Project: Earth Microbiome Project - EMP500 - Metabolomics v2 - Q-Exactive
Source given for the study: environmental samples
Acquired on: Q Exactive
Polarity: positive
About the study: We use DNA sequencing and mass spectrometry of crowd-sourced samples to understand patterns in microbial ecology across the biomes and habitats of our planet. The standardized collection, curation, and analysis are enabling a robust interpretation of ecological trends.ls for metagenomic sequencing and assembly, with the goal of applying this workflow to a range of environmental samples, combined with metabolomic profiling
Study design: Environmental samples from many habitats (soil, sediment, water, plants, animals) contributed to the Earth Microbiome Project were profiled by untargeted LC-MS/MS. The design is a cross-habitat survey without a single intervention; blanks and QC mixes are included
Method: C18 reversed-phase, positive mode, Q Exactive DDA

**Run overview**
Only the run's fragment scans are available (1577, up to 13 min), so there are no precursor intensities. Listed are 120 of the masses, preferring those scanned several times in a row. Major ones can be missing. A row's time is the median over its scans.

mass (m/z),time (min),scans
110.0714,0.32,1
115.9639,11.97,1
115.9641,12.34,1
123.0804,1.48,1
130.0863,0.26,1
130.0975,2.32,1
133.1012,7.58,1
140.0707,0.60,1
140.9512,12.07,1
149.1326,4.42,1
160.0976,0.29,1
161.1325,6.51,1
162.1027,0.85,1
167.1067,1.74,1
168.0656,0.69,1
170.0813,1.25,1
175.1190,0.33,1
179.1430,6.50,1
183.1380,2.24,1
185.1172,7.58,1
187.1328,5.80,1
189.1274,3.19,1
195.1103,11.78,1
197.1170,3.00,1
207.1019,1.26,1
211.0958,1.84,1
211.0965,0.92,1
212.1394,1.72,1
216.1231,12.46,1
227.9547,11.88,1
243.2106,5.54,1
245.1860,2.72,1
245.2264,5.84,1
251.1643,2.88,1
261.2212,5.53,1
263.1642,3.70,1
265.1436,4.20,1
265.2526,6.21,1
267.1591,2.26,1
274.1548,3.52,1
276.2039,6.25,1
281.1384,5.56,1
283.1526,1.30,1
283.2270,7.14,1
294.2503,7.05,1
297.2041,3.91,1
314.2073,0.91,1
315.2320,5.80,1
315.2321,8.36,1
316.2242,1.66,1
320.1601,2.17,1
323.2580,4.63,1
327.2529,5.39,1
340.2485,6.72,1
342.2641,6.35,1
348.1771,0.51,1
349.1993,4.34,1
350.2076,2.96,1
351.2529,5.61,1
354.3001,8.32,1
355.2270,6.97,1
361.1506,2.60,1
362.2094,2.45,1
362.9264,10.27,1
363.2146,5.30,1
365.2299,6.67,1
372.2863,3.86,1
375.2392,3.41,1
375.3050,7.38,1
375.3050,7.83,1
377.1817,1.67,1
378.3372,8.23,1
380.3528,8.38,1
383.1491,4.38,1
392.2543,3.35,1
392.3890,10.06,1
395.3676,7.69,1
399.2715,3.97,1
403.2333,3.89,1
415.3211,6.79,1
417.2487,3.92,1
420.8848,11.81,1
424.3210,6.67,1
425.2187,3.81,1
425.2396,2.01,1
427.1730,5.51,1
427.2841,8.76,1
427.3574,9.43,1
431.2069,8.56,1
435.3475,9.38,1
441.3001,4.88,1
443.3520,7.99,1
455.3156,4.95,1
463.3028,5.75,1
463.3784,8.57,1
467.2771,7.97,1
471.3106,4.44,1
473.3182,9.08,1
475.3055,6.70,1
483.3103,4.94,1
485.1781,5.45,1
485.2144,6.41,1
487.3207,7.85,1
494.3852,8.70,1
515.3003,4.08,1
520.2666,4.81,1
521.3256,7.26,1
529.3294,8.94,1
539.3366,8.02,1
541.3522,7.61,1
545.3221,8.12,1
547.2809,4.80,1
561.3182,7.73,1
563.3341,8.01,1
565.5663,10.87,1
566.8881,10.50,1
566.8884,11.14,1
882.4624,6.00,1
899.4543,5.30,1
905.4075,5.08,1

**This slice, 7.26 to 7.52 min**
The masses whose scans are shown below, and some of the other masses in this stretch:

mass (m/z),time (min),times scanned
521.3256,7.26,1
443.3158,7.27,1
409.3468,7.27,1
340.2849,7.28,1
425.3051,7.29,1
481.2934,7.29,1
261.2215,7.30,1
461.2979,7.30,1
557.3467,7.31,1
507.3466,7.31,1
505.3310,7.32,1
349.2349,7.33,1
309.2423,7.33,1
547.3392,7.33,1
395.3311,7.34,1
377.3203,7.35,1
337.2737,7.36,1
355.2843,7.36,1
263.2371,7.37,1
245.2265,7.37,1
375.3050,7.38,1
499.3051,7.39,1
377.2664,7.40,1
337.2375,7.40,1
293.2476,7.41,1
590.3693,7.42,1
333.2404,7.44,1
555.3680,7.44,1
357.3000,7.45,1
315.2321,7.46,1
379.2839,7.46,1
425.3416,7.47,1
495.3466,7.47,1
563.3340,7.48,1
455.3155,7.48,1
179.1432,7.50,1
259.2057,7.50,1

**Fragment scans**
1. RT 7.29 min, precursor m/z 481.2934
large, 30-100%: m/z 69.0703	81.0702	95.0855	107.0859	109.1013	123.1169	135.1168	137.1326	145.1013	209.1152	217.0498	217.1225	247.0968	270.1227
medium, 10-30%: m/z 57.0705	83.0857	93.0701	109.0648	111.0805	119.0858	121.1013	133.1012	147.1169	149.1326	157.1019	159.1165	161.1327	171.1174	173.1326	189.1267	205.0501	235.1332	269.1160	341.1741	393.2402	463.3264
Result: Small ions: 173.1326 C13H17+, 161.1327 C12H17+, 159.1165 C12H15+, 149.1326 C11H17+, 147.1169 C11H15+, 145.1013 C11H13+, 137.1326 C10H17+, 123.1169 C9H15+, 119.0858 C9H11+, 111.0805 C7H11O+, 109.1013 C8H13+, 109.0648 C7H9O+, 107.0859 C8H11+, 95.0855 C7H11+, 93.0701 C7H9+, 83.0857 C6H11+, 81.0702 C6H9+, 69.0703 C5H9+. Tentative formulas, best first: C23H46O8P+ 0.29. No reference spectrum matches.

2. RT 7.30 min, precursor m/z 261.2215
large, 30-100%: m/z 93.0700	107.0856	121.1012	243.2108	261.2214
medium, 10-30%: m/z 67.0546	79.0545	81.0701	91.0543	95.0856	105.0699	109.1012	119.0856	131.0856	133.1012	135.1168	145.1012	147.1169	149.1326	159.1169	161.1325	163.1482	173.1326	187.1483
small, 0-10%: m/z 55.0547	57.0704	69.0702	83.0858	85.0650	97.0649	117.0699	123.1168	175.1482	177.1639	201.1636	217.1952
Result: Tentatively the lipid FA 18:3 (C18H30O2, [M+H-H2O]+). (p = 0.54).
Annotated peaks:
261.2214 C18H29O+ precursor
243.2108 C18H27+ (loss of H2O)
217.1952 C16H25+ (loss of C2H4O)
201.1636 C15H21+ (loss of C3H8O)
187.1483 C14H19+ (loss of C4H10O)
177.1639 C13H21+ (loss of C5H8O)
175.1482 C13H19+ (loss of C5H10O)
173.1326 C13H17+ (loss of C5H12O)
163.1482 C12H19+ (loss of C6H10O)
161.1325 C12H17+
159.1169 C12H15+
149.1326 C11H17+
147.1169 C11H15+
145.1012 C11H13+
131.0856 C10H11+
123.1168 C9H15+
119.0856 C9H11+
117.0699 C9H9+
109.1012 C8H13+
107.0856 C8H11+
105.0699 C8H9+
97.0649 C6H9O+
95.0856 C7H11+
93.0700 C7H9+
91.0543 C7H7+
85.0650 C5H9O+
83.0858 C6H11+
81.0701 C6H9+
79.0545 C6H7+
69.0702 C5H9+
67.0546 C5H7+
57.0704 C4H9+
55.0547 C4H7+

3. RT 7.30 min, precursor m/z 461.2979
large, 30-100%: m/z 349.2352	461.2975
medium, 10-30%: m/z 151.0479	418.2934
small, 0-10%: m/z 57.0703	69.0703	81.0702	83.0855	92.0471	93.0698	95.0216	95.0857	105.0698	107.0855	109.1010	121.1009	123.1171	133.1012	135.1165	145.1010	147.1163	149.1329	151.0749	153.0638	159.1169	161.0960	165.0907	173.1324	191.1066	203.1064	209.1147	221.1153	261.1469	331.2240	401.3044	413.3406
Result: Small ions: 95.0857 C7H11+, 81.0702 C6H9+, 69.0703 C5H9+. No formula scored well. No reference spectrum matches.

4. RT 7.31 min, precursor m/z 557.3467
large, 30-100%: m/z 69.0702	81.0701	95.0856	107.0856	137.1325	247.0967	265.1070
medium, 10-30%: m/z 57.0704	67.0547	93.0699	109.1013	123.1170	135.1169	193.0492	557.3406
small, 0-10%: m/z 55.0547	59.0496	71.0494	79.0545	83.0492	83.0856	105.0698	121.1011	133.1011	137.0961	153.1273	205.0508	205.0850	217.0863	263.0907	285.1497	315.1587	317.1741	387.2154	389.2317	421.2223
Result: Tentative composition C33H49O7+. (p = 0.53).
Annotated peaks:
421.2223 C23H33O7+
389.2317 C23H33O5+
317.1741 C19H25O4+
315.1587 C19H23O4+
265.1070 C14H17O5+
263.0907 C14H15O5+
247.0967 C14H15O4+
217.0863 C13H13O3+
205.0850 C12H13O3+
193.0492 C10H9O4+
153.1273 C10H17O+
137.1325 C10H17+
137.0961 C9H13O+
123.1170 C9H15+
109.1013 C8H13+
107.0856 C8H11+
105.0698 C8H9+
95.0856 C7H11+
93.0699 C7H9+
83.0856 C6H11+
83.0492 C5H7O+
81.0701 C6H9+
79.0545 C6H7+
71.0494 C4H7O+
69.0702 C5H9+
67.0547 C5H7+
59.0496 C3H7O+
57.0704 C4H9+
55.0547 C4H7+

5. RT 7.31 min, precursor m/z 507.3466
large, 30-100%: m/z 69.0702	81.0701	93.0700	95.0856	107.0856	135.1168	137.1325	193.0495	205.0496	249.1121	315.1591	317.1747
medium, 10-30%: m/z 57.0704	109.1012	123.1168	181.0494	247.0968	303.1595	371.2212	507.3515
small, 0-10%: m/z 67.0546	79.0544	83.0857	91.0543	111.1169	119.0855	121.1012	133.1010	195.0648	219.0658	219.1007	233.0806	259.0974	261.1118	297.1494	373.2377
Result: Tentative formulas, best first: C33H47O4+ 0.85. If C33H47O4+: fragment formulas: 373.2377 C23H33O4+, 371.2212 C23H31O4+, 317.1747 C19H25O4+, 315.1591 C19H23O4+, 303.1595 C18H23O4+, 297.1494 C19H21O3+, 261.1118 C15H17O4+, 259.0974 C15H15O4+, 249.1121 C14H17O4+, 247.0968 C14H15O4+, 233.0806 C13H13O4+, 219.1007 C13H15O3+, 219.0658 C12H11O4+, 205.0496 C11H9O4+, 195.0648 C10H11O4+, 193.0495 C10H9O4+, 181.0494 C9H9O4+, 137.1325 C10H17+, 123.1168 C9H15+, 119.0855 C9H11+, 111.1169 C8H15+, 109.1012 C8H13+, 107.0856 C8H11+, 95.0856 C7H11+, 93.0700 C7H9+, 91.0543 C7H7+, 83.0857 C6H11+, 81.0701 C6H9+, 79.0544 C6H7+, 69.0702 C5H9+, 67.0546 C5H7+, 57.0704 C4H9+. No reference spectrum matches.

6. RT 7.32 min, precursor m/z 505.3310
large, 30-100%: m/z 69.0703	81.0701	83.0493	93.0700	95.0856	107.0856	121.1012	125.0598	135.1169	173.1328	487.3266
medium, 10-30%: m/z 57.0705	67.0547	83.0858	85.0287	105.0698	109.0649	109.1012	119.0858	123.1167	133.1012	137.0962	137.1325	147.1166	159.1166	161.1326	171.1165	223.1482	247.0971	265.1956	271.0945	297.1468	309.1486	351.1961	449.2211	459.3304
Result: Tentative formulas, best first: C33H45O4+ 0.72. If C33H45O4+: peaks explained: 351.1961 C23H27O3+, 309.1486 C20H21O3+, 265.1956 C20H25+, 247.0971 C14H15O4+, 223.1482 C17H19+, 173.1328 C13H17+, 171.1165 C13H15+, 161.1326 C12H17+, 159.1166 C12H15+, 147.1166 C11H15+, 137.1325 C10H17+, 137.0962 C9H13O+, 125.0598 C7H9O2+, 123.1167 C9H15+, 119.0858 C9H11+, 109.1012 C8H13+, 109.0649 C7H9O+, 107.0856 C8H11+, 105.0698 C8H9+, 95.0856 C7H11+, 93.0700 C7H9+, 85.0287 C4H5O2+, 83.0858 C6H11+, 83.0493 C5H7O+, 81.0701 C6H9+, 69.0703 C5H9+, 67.0547 C5H7+, 57.0705 C4H9+. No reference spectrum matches.

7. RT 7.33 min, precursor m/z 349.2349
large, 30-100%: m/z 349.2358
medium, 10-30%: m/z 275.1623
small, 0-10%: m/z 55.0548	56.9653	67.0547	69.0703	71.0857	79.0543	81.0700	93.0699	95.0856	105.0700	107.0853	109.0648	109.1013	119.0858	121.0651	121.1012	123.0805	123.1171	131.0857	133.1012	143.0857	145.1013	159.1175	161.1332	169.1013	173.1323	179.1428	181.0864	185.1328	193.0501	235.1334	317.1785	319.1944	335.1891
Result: Tentative composition C19H34NaO4+. A better scan would help confirm this. (p = 0.80).
Annotated peaks:
349.2358 C19H34NaO4+ precursor
275.1623 C15H24NaO3+ (loss of C4H10O)
185.1328 C14H17+
181.0864 C10H13O3+
179.1428 C12H19O+
173.1323 C13H17+
169.1013 C13H13+
161.1332 C12H17+
159.1175 C12H15+
145.1013 C11H13+
143.0857 C11H11+
131.0857 C10H11+
123.1171 C9H15+
123.0805 C8H11O+
121.0651 C8H9O+
119.0858 C9H11+
109.1013 C8H13+
109.0648 C7H9O+
107.0853 C8H11+
105.0700 C8H9+
95.0856 C7H11+
93.0699 C7H9+
81.0700 C6H9+
79.0543 C6H7+
71.0857 C5H11+
69.0703 C5H9+
67.0547 C5H7+
55.0548 C4H7+

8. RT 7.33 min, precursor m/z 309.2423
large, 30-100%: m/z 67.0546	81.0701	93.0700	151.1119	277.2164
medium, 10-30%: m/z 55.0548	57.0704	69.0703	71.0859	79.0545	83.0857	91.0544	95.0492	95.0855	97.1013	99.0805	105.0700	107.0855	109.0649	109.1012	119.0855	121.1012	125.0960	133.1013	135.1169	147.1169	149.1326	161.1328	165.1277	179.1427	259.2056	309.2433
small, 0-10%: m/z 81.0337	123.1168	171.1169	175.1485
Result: Probably FA 18:3;O methyl ester, C19H32O3, as [M+H]+. (p = 0.74).
Annotated peaks:
309.2433 C19H33O3+ precursor
277.2164 C18H29O2+ (loss of CH4O)
259.2056 C18H27O+
179.1427 C12H19O+
175.1485 C13H19+
165.1277 C11H17O+
161.1328 C12H17+
151.1119 C10H15O+
149.1326 C11H17+
147.1169 C11H15+
125.0960 C8H13O+
123.1168 C9H15+
119.0855 C9H11+
109.1012 C8H13+
109.0649 C7H9O+
107.0855 C8H11+
105.0700 C8H9+
99.0805 C6H11O+
97.1013 C7H13+
95.0855 C7H11+
95.0492 C6H7O+
93.0700 C7H9+
91.0544 C7H7+
83.0857 C6H11+
81.0701 C6H9+
81.0337 C5H5O+
79.0545 C6H7+
71.0859 C5H11+
69.0703 C5H9+
67.0546 C5H7+
57.0704 C4H9+
55.0548 C4H7+

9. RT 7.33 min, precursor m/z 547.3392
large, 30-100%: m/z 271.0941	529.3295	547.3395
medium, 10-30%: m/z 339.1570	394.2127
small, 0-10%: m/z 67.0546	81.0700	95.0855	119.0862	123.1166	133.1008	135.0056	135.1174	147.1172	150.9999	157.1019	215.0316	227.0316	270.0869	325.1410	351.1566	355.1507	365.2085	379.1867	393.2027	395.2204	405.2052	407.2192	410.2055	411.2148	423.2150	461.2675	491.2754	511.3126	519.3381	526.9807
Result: Neutral losses: H2O to 529.3295, C4H8 to 491.2754. Tentative formulas, best first: C28H52O8P+ 0.75; C33H48NaO5+ 0.18. If right, neutral C28H51O8P, [M+H]+. If C28H52O8P+: peaks explained: 529.3295 C28H50O7P+, 491.2754 C24H44O8P+, 461.2675 C23H42O7P+, 423.2150 C19H36O8P+, 411.2148 C18H36O8P+, 407.2192 C19H36O7P+, 395.2204 C18H36O7P+, 393.2027 C18H34O7P+, 365.2085 C17H34O6P+, 355.1507 C14H28O8P+, 351.1566 C15H28O7P+, 339.1570 C14H28O7P+, 325.1410 C13H26O7P+, 271.0941 C9H20O7P+, 227.0316 C6H12O7P+, 215.0316 C5H12O7P+, 157.1019 C12H13+, 147.1172 C11H15+, 123.1166 C9H15+, 119.0862 C9H11+, 95.0855 C7H11+, 81.0700 C6H9+, 67.0546 C5H7+. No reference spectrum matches.

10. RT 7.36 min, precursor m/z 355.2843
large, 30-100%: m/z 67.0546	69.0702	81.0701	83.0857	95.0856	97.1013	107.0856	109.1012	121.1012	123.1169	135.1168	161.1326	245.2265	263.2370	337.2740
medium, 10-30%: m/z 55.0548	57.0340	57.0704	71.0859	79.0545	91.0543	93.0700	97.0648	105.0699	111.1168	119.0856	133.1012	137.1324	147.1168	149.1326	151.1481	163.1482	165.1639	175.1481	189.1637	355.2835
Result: Likely formula C21H38O4 ([M+H]+, ion C21H39O4+). (p = 0.97).
Annotated peaks:
355.2835 C21H39O4+ precursor
337.2740 C21H37O3+ (loss of H2O)
263.2370 C18H31O+ (loss of C3H8O3)
245.2265 C18H29+
189.1637 C14H21+
175.1481 C13H19+
165.1639 C12H21+
163.1482 C12H19+
161.1326 C12H17+
151.1481 C11H19+
149.1326 C11H17+
147.1168 C11H15+
137.1324 C10H17+
123.1169 C9H15+
119.0856 C9H11+
111.1168 C8H15+
109.1012 C8H13+
107.0856 C8H11+
105.0699 C8H9+
97.1013 C7H13+
97.0648 C6H9O+
95.0856 C7H11+
93.0700 C7H9+
91.0543 C7H7+
83.0857 C6H11+
81.0701 C6H9+
79.0545 C6H7+
71.0859 C5H11+
69.0702 C5H9+
67.0546 C5H7+
57.0704 C4H9+
57.0340 C3H5O+
55.0548 C4H7+

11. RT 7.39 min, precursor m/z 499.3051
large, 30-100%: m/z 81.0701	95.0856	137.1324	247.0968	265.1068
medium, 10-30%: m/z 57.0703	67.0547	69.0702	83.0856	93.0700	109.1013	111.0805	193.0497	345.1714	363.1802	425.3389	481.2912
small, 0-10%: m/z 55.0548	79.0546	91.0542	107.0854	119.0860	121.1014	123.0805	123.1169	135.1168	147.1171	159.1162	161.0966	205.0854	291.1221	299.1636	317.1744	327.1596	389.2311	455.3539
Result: Composition C30H43O6+; not identified further. (p = 0.92).
Annotated peaks:
363.1802 C20H27O6+
317.1744 C19H25O4+
265.1068 C14H17O5+
247.0968 C14H15O4+
193.0497 C10H9O4+
137.1324 C10H17+
123.1169 C9H15+
123.0805 C8H11O+
111.0805 C7H11O+
109.1013 C8H13+
107.0854 C8H11+
95.0856 C7H11+
93.0700 C7H9+
83.0856 C6H11+
81.0701 C6H9+
79.0546 C6H7+
69.0702 C5H9+
67.0547 C5H7+
57.0703 C4H9+
55.0548 C4H7+

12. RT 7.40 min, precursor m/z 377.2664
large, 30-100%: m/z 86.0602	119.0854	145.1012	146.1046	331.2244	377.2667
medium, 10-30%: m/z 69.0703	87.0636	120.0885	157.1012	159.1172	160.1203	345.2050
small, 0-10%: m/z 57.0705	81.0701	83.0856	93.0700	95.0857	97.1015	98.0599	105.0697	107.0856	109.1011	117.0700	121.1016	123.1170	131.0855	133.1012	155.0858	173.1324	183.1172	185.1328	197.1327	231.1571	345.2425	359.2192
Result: Appears at about the same time as scan 10, and the two masses fit one molecule, C21H38O4, as [M+H]+ there and [M+Na]+ here. The ion is then C21H38NaO4+.
Annotated peaks:
377.2667 C21H38NaO4+ precursor
331.2244 C19H32NaO3+ (loss of C2H6O)
185.1328 C14H17+
173.1324 C13H17+
159.1172 C12H15+
157.1012 C12H13+
145.1012 C11H13+
131.0855 C10H11+
123.1170 C9H15+
119.0854 C9H11+
117.0700 C9H9+
109.1011 C8H13+
107.0856 C8H11+
95.0857 C7H11+
93.0700 C7H9+
83.0856 C6H11+
81.0701 C6H9+
69.0703 C5H9+
57.0705 C4H9+

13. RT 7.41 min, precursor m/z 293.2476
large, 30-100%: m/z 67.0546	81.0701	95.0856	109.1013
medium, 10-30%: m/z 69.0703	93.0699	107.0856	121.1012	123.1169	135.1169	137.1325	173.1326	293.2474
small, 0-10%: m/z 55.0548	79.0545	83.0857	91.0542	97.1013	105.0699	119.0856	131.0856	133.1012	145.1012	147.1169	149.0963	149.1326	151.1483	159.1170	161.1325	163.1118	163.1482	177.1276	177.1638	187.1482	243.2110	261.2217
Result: Tentatively the lipid FA 18:3 methyl ester (C19H32O2, [M+H]+). (p = 0.59).
Annotated peaks:
293.2474 C19H33O2+ precursor
261.2217 C18H29O+ (loss of CH4O)
243.2110 C18H27+
177.1638 C13H21+
177.1276 C12H17O+
163.1482 C12H19+
163.1118 C11H15O+
161.1325 C12H17+
159.1170 C12H15+
151.1483 C11H19+
149.1326 C11H17+
149.0963 C10H13O+
147.1169 C11H15+
145.1012 C11H13+
137.1325 C10H17+
131.0856 C10H11+
123.1169 C9H15+
119.0856 C9H11+
109.1013 C8H13+
107.0856 C8H11+
105.0699 C8H9+
97.1013 C7H13+
95.0856 C7H11+
93.0699 C7H9+
83.0857 C6H11+
81.0701 C6H9+
79.0545 C6H7+
69.0703 C5H9+
67.0546 C5H7+
55.0548 C4H7+

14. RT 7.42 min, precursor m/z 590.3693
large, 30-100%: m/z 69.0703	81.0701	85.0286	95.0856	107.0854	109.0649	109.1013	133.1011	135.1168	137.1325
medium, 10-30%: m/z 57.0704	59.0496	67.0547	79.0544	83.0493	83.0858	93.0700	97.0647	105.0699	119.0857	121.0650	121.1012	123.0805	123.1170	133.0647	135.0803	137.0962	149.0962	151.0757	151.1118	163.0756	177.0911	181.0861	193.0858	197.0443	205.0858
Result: Tentative formulas, best first: C33H52NO8+ 0.79. If C33H52NO8+: assigned ions: 205.0858 C12H13O3+, 197.0443 C9H9O5+, 193.0858 C11H13O3+, 181.0861 C10H13O3+, 177.0911 C11H13O2+, 163.0756 C10H11O2+, 151.1118 C10H15O+, 151.0757 C9H11O2+, 149.0962 C10H13O+, 137.1325 C10H17+, 137.0962 C9H13O+, 135.0803 C9H11O+, 133.0647 C9H9O+, 123.1170 C9H15+, 123.0805 C8H11O+, 121.0650 C8H9O+, 119.0857 C9H11+, 109.1013 C8H13+, 109.0649 C7H9O+, 107.0854 C8H11+, 105.0699 C8H9+, 97.0647 C6H9O+, 95.0856 C7H11+, 93.0700 C7H9+, 85.0286 C4H5O2+, 83.0858 C6H11+, 83.0493 C5H7O+, 81.0701 C6H9+, 79.0544 C6H7+, 69.0703 C5H9+, 67.0547 C5H7+, 59.0496 C3H7O+, 57.0704 C4H9+. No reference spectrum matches.

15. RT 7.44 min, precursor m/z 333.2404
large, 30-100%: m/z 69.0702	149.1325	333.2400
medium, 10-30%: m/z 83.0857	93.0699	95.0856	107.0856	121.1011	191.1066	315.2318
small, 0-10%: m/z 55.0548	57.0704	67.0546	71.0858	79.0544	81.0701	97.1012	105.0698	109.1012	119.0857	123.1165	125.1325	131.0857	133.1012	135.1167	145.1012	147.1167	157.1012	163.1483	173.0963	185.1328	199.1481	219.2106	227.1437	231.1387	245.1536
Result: Composition C19H34NaO3+; not identified further. Another ion of the same compound would help confirm this. (p = 0.92).
Annotated peaks:
333.2400 C19H34NaO3+ precursor
219.2106 C16H27+
163.1483 C12H19+
157.1012 C12H13+
149.1325 C11H17+
147.1167 C11H15+
145.1012 C11H13+
131.0857 C10H11+
125.1325 C9H17+
123.1165 C9H15+
119.0857 C9H11+
109.1012 C8H13+
107.0856 C8H11+
105.0698 C8H9+
97.1012 C7H13+
95.0856 C7H11+
93.0699 C7H9+
83.0857 C6H11+
81.0701 C6H9+
79.0544 C6H7+
71.0858 C5H11+
69.0702 C5H9+
67.0546 C5H7+
57.0704 C4H9+
55.0548 C4H7+

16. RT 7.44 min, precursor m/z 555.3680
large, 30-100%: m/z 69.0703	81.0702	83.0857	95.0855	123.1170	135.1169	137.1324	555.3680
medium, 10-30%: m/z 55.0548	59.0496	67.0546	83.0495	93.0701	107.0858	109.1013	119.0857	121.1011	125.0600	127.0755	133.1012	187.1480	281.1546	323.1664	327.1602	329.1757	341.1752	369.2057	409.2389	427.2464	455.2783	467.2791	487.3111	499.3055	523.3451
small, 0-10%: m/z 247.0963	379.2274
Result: Likely formula C34H50O6 ([M+H]+, ion C34H51O6+). (p = 0.73).
Annotated peaks:
555.3680 C34H51O6+ precursor
499.3055 C30H43O6+ (loss of C4H8)
467.2791 C29H39O5+ (loss of C5H12O)
455.2783 C28H39O5+
379.2274 C25H31O3+
369.2057 C23H29O4+
341.1752 C21H25O4+
329.1757 C20H25O4+
247.0963 C14H15O4+
187.1480 C14H19+
137.1324 C10H17+
127.0755 C7H11O2+
125.0600 C7H9O2+
123.1170 C9H15+
119.0857 C9H11+
109.1013 C8H13+
107.0858 C8H11+
95.0855 C7H11+
93.0701 C7H9+
83.0857 C6H11+
83.0495 C5H7O+
81.0702 C6H9+
69.0703 C5H9+
67.0546 C5H7+
59.0496 C3H7O+
55.0548 C4H7+

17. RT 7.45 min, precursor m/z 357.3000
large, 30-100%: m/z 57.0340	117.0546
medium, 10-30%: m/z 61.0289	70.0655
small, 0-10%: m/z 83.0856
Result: Small ions: 117.0546 C5H9O3+, 70.0655 C4H8N+, 61.0289 C2H5O2+. No formula scored well. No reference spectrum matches.

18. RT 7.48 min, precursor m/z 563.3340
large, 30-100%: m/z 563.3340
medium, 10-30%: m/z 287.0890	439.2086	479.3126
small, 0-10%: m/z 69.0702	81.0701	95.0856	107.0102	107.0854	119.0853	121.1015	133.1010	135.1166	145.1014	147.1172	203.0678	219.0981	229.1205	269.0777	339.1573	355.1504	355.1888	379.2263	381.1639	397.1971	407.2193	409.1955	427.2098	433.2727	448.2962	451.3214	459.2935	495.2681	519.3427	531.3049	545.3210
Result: Tentative composition C33H48NaO6+. (p = 0.66).
Annotated peaks:
563.3340 C33H48NaO6+ precursor
479.3126 C29H44NaO4+ (loss of C4H4O2)
451.3214 C30H43O3+
439.2086 C24H32NaO6+
433.2727 C29H37O3+
427.2098 C23H32NaO6+
407.2193 C24H32NaO4+
379.2263 C25H31O3+
355.1888 C20H28NaO4+
339.1573 C19H24NaO4+
287.0890 C14H16NaO5+
269.0777 C14H14NaO4+
229.1205 C13H18NaO2+
203.0678 C10H12NaO3+
147.1172 C11H15+
145.1014 C11H13+
119.0853 C9H11+
107.0854 C8H11+
107.0102 C4H4NaO2+
95.0856 C7H11+
81.0701 C6H9+
69.0702 C5H9+

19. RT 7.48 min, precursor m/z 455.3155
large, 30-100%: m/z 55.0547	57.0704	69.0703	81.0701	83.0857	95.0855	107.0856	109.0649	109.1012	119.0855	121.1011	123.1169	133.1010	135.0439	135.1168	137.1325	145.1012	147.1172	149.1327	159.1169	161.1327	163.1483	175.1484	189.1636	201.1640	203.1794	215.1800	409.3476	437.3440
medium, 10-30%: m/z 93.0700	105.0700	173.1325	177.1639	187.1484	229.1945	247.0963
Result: Likely formula C29H42O4 ([M+H]+, ion C29H43O4+). (p = 0.82).
Annotated peaks:
247.0963 C14H15O4+
229.1945 C17H25+
215.1800 C16H23+
203.1794 C15H23+
201.1640 C15H21+
189.1636 C14H21+
187.1484 C14H19+
177.1639 C13H21+
175.1484 C13H19+
173.1325 C13H17+
163.1483 C12H19+
161.1327 C12H17+
159.1169 C12H15+
149.1327 C11H17+
147.1172 C11H15+
145.1012 C11H13+
137.1325 C10H17+
135.0439 C8H7O2+
123.1169 C9H15+
119.0855 C9H11+
109.1012 C8H13+
109.0649 C7H9O+
107.0856 C8H11+
105.0700 C8H9+
95.0855 C7H11+
93.0700 C7H9+
83.0857 C6H11+
81.0701 C6H9+
69.0703 C5H9+
57.0704 C4H9+
55.0547 C4H7+

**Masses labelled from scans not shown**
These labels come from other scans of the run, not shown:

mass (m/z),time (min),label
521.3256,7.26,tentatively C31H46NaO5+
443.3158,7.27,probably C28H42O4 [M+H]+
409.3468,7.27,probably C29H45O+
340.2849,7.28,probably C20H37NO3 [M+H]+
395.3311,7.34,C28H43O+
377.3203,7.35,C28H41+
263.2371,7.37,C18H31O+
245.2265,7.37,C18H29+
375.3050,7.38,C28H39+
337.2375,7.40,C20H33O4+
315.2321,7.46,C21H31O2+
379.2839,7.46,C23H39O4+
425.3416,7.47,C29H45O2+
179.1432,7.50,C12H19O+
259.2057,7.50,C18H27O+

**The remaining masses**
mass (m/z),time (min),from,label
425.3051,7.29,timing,probably [M+H-H2O]+ of the molecule that gives 443.3158 (C28H42O4)
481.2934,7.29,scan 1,no label
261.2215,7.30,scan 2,"tentatively FA 18:3, C18H30O2 [M+H-H2O]+"
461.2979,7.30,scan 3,no label
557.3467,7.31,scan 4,tentatively C33H49O7+
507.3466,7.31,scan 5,no label
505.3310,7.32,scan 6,no label
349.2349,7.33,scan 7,tentatively C19H34NaO4+
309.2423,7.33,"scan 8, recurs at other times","likely FA 18:3;O methyl ester, C19H32O3 [M+H]+ (perhaps background, or a peak's tail)"
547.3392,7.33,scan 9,no label
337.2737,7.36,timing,probably [M+H-H2O]+ of the molecule that gives 355.2843 (C21H38O4)
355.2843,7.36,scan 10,probably C21H38O4 [M+H]+
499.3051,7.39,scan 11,C30H43O6+
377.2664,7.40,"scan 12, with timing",probably [M+Na]+ of the molecule that gives 355.2843 (C21H38O4)
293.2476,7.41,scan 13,"tentatively FA 18:3 methyl ester, C19H32O2 [M+H]+"
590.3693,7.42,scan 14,no label
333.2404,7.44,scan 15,probably C19H34NaO3+
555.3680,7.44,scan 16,probably C34H50O6 [M+H]+
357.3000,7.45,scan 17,no label
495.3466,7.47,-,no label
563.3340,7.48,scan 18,tentatively C33H48NaO6+
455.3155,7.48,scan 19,probably C29H42O4 [M+H]+

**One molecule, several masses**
- At 7.27 min, 2 masses probably come from one molecule, C28H42O4: 443.3158 [M+H]+ and 425.3051 [M+H-H2O]+.
- At 7.36 min, 3 masses probably come from one molecule, C21H38O4: 355.2843 [M+H]+, 377.2664 [M+Na]+ and 337.2737 [M+H-H2O]+.